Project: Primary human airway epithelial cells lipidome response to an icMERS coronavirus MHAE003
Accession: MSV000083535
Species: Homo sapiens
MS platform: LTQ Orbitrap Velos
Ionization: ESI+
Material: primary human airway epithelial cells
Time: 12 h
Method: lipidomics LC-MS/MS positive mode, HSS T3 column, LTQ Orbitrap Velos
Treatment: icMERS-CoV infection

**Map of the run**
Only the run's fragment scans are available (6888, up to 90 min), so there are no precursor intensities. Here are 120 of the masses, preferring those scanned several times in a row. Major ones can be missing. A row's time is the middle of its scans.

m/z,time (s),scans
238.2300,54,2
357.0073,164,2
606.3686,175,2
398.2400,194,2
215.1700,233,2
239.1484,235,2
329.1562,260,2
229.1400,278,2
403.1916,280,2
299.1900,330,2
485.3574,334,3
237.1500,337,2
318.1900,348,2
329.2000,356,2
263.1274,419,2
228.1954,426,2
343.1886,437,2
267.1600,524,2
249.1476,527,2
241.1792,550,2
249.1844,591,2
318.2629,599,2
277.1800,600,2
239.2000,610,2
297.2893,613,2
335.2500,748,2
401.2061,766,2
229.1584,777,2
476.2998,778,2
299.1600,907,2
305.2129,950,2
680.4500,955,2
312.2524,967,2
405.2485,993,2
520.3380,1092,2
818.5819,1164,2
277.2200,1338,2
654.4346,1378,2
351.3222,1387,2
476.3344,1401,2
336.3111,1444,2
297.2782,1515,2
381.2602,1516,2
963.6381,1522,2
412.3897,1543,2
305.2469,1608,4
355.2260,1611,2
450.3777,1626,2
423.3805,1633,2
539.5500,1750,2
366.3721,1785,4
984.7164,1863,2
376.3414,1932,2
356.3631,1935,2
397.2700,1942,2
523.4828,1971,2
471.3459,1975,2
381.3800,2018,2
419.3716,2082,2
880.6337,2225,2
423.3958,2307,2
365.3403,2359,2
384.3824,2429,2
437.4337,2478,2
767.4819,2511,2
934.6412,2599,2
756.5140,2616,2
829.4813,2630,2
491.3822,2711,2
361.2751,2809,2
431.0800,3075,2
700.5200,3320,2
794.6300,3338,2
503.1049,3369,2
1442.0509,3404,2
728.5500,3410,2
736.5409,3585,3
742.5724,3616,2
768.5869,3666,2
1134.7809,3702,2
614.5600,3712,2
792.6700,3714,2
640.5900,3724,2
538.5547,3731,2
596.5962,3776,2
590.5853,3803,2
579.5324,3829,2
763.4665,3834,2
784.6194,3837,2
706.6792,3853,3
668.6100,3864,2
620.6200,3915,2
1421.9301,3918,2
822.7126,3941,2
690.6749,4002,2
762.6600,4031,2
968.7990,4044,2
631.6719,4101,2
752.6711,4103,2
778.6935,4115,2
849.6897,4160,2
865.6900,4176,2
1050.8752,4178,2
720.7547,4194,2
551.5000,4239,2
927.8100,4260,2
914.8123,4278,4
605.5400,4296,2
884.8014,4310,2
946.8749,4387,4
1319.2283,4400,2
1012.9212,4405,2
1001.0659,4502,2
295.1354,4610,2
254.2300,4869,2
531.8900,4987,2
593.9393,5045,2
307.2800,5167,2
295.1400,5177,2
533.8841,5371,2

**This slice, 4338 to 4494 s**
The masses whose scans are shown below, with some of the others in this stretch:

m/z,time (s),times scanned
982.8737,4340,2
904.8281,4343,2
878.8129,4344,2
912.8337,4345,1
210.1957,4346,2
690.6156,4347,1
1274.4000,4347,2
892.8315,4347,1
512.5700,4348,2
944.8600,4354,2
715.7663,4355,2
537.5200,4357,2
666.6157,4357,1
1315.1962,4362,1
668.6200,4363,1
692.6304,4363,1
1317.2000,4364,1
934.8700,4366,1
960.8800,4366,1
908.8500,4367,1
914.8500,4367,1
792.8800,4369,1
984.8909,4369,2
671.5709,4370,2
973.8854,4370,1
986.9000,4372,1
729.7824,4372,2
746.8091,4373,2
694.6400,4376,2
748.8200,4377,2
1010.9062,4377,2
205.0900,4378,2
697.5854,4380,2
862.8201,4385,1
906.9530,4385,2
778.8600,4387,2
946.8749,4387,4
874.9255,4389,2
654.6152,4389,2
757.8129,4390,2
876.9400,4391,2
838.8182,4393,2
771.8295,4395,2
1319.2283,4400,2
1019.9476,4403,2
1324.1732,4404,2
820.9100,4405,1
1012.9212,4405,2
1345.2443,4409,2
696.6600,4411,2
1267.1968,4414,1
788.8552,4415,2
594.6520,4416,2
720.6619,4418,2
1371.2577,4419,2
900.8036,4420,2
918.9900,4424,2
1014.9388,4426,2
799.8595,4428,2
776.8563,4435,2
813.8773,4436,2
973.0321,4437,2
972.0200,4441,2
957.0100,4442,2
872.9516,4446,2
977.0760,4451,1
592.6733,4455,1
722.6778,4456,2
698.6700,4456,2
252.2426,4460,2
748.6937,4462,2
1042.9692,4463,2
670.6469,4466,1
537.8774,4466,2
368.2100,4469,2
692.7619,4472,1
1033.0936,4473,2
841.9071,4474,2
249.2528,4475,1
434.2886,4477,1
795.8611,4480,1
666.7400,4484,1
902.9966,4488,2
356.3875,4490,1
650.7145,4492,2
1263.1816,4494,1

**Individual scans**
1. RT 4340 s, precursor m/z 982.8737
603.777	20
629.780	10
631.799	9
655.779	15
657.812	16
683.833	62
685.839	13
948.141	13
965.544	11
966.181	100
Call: Ion formula probably C63H116NO6+.

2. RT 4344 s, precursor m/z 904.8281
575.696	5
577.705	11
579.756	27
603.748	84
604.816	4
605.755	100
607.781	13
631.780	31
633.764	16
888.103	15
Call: Composition C57H110NO6+; not identified further. A better scan would help confirm this.

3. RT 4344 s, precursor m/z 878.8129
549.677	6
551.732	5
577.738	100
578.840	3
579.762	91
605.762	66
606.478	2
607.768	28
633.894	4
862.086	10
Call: Composition C55H108NO6+; not identified further. A better scan would help confirm this.

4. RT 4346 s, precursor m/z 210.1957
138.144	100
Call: Composition C12H24N3+; not identified further. A better scan would help confirm this. Much of the strong signal is not assigned to this ion.

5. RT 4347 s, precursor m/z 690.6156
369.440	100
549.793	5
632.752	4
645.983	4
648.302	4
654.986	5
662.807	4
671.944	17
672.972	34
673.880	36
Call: Ion formula probably C47H80NO2+. A better scan would help confirm this.

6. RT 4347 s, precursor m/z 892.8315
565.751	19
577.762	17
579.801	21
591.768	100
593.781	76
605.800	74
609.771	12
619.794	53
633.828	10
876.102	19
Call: Ion formula probably C56H110NO6+.

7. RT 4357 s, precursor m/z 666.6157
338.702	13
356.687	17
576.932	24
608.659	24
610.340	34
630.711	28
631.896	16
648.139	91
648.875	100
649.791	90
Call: Ion formula probably C45H80NO2+. This ion alone may not settle the call.

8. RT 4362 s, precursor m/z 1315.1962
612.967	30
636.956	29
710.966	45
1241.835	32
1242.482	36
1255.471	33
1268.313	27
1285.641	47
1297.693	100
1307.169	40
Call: Ion formula probably C90H156NO4+. This ion alone may not settle the call. Much of the strong signal is not assigned to this ion.

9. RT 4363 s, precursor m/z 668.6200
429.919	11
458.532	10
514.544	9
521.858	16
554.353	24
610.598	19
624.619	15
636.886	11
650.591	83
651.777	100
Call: Ion formula probably C41H82NO5+. A better scan would help confirm this.

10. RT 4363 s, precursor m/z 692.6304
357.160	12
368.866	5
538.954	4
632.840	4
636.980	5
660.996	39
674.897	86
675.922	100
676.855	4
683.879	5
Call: Composition C47H82NO2+; not identified further. A better scan would help confirm this.

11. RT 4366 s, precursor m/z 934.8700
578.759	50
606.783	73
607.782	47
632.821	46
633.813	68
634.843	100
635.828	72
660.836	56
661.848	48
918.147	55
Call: Ion formula probably C59H114NO6+. What was isolated is the M+2 isotope of that ion.

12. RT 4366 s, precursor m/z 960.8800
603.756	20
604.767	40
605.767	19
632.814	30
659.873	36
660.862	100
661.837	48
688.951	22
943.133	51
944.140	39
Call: Ion formula probably C61H116NO6+. What was isolated is the M+2 isotope of that ion.

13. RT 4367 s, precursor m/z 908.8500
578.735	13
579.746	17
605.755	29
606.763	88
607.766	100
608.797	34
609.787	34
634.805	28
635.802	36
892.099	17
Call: Ion formula probably C57H112NO6+. What was isolated is the M+2 isotope of that ion.

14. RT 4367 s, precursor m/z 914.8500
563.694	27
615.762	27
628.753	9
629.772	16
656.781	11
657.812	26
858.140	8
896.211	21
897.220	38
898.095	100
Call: Ion formula probably C59H112NO5+. A better scan would help confirm this.

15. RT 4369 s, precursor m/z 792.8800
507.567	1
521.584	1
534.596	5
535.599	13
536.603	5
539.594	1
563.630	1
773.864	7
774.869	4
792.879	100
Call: Precursor loses H2O to 774.869. Ion formula probably C54H112NO+. What was isolated is the M+2 isotope of that ion.

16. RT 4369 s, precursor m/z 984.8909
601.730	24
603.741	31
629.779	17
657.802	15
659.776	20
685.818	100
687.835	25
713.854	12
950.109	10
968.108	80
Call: Ion formula probably C63H118NO6+.

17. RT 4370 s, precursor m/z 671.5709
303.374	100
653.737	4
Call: Composition C45H76NaO2+; not identified further. A better scan would help confirm this. Much of the strong signal is not assigned to this ion.

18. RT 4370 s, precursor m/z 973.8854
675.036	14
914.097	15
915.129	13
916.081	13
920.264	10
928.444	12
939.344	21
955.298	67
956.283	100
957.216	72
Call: Ion formula probably C61H117N2O6+. This ion alone may not settle the call. Much of the strong signal is not assigned to this ion.

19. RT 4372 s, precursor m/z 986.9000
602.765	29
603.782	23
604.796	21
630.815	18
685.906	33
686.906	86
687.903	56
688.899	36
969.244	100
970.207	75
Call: Ion formula probably C63H118NO6+. What was isolated is the M+2 isotope of that ion.

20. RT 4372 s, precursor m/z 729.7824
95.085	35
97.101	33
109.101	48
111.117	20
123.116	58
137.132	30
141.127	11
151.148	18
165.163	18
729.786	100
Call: Candidate ion formulas, none certain: C51H101O+ 0.86. Top candidate: [M+H]+ of C51H100O. Assuming C51H101O+: fragment formulas: 123.116 C9H15+, 109.101 C8H13+, 97.101 C7H13+, 95.085 C7H11+.

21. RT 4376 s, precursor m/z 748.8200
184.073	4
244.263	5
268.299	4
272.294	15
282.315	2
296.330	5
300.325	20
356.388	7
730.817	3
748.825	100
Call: Candidate ion formulas, none certain: C51H106NO+ 0.43.

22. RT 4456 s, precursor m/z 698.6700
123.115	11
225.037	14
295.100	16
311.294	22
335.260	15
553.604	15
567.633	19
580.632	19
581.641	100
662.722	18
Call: Ion formula probably C47H86NO2+. What was isolated is the M+2 isotope of that ion.

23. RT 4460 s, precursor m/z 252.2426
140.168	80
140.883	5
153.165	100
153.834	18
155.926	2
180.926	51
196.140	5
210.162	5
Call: Composition C15H30N3+; not identified further. A better scan would help confirm this. Much of the strong signal is not assigned to this ion.

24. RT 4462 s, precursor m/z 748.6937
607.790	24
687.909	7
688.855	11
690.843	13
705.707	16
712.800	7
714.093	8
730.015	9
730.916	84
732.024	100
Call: Ion formula probably C51H90NO2+.

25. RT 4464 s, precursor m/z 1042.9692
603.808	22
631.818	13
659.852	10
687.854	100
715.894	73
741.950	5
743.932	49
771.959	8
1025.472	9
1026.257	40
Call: Ion formula probably C67H128NO6+.

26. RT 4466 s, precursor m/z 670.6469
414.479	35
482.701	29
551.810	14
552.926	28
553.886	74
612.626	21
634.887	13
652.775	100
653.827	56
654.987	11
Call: Ion formula probably C45H84NO2+. A better scan would help confirm this.

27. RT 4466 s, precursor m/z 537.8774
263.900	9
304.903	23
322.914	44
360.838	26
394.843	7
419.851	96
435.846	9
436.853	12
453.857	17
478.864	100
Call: Likely inorganic or metal-containing ion. Estimated probability 0.80.

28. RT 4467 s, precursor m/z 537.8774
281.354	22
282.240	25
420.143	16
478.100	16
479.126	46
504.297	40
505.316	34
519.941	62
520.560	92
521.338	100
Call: Likely inorganic or metal-containing ion. A better scan would help confirm this. Estimated probability 0.78.

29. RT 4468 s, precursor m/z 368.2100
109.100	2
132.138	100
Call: Fragments with one fitting formula: 132.138 C7H18NO+. Candidate ion formulas, none certain: C16H34NO6S+ 0.08.

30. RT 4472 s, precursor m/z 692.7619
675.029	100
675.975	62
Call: Likely inorganic or metal-containing ion. A better scan would help confirm this. Estimated probability 0.78.

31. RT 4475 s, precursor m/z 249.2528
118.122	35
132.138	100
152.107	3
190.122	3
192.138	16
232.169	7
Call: Fragments with one fitting formula: 132.138 C7H18NO+, 118.122 C6H16NO+.

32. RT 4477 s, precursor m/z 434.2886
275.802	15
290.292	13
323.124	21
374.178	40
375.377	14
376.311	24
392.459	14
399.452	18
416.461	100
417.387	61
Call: Ion formula probably C25H40NO5+. Much of the strong signal is not assigned to this ion.

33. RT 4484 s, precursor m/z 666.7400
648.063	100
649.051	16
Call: Likely inorganic or metal-containing ion. A better scan would help confirm this. Estimated probability 0.75.

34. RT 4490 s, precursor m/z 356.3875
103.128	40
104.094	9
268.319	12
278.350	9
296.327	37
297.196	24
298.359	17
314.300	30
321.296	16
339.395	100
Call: Ion formula probably C23H50NO+. A better scan would help confirm this. Much of the strong signal is not assigned to this ion.

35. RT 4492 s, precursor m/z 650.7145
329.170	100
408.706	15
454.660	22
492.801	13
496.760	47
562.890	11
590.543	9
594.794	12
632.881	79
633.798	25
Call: Ion formula probably C44H92NO+. A better scan would help confirm this.

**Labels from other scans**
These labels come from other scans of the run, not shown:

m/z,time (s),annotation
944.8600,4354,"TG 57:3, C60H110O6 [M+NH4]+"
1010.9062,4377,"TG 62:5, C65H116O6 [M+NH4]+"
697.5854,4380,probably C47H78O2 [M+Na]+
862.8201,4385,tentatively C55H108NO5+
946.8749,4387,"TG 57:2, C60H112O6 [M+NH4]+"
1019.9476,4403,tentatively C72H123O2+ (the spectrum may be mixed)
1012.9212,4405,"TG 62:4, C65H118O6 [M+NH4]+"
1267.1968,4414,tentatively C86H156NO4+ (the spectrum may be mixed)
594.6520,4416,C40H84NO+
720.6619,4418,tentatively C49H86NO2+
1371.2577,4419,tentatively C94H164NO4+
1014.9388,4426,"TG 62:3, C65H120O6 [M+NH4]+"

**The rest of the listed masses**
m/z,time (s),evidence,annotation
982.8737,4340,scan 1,tentatively C63H116NO6+
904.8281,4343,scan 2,probably C57H110NO6+
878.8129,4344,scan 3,probably C55H108NO6+
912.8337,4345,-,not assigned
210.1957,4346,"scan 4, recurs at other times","probably C12H24N3+ (the spectrum may be mixed) (perhaps background, or a peak's tail)"
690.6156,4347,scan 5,tentatively C47H80NO2+
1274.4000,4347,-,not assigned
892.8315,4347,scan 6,tentatively C56H110NO6+
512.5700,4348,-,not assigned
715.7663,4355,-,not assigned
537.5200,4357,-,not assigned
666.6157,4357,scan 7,tentatively C45H80NO2+
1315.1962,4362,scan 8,tentatively C90H156NO4+ (the spectrum may be mixed)
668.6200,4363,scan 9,tentatively C41H82NO5+
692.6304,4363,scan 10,probably C47H82NO2+
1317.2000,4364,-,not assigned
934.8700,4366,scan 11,perhaps an isotope peak of C59H114NO6+
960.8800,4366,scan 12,perhaps an isotope peak of C61H116NO6+
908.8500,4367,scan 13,perhaps an isotope peak of C57H112NO6+
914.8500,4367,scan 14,tentatively C59H112NO5+
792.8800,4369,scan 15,perhaps an isotope peak of C54H112NO+
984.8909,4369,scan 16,tentatively C63H118NO6+
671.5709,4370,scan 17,probably C45H76NaO2+ (the spectrum may be mixed)
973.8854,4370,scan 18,tentatively C61H117N2O6+ (the spectrum may be mixed)
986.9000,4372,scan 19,perhaps an isotope peak of C63H118NO6+
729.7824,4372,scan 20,not assigned
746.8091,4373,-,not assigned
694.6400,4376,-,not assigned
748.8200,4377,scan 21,not assigned
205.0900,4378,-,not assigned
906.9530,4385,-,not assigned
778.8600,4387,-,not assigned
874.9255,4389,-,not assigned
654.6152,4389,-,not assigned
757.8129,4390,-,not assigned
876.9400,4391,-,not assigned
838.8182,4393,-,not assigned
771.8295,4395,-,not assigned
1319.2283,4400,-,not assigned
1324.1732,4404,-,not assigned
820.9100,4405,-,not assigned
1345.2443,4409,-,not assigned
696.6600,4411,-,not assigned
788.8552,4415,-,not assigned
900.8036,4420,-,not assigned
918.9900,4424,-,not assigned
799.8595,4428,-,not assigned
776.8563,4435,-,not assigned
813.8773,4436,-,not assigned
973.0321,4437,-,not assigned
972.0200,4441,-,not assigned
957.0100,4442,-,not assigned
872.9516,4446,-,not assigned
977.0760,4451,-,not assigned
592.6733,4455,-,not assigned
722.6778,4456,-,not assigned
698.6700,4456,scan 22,perhaps an isotope peak of C47H86NO2+
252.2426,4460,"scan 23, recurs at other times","probably C15H30N3+ (the spectrum may be mixed) (perhaps background, or a peak's tail)"
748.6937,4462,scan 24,tentatively C51H90NO2+
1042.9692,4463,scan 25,tentatively C67H128NO6+
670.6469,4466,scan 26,tentatively C45H84NO2+
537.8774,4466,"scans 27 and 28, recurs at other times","probably an inorganic or metal-containing ion (perhaps background, or a peak's tail)"
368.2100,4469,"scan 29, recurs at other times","not assigned (perhaps background, or a peak's tail)"
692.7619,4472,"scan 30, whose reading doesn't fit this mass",not assigned
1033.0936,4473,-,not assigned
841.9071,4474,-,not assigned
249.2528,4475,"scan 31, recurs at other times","not assigned (perhaps background, or a peak's tail)"
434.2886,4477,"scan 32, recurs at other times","tentatively C25H40NO5+ (the spectrum may be mixed) (perhaps background, or a peak's tail)"
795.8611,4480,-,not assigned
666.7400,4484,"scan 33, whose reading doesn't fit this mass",not assigned
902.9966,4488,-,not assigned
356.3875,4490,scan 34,tentatively C23H50NO+ (the spectrum may be mixed)
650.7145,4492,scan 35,tentatively C44H92NO+
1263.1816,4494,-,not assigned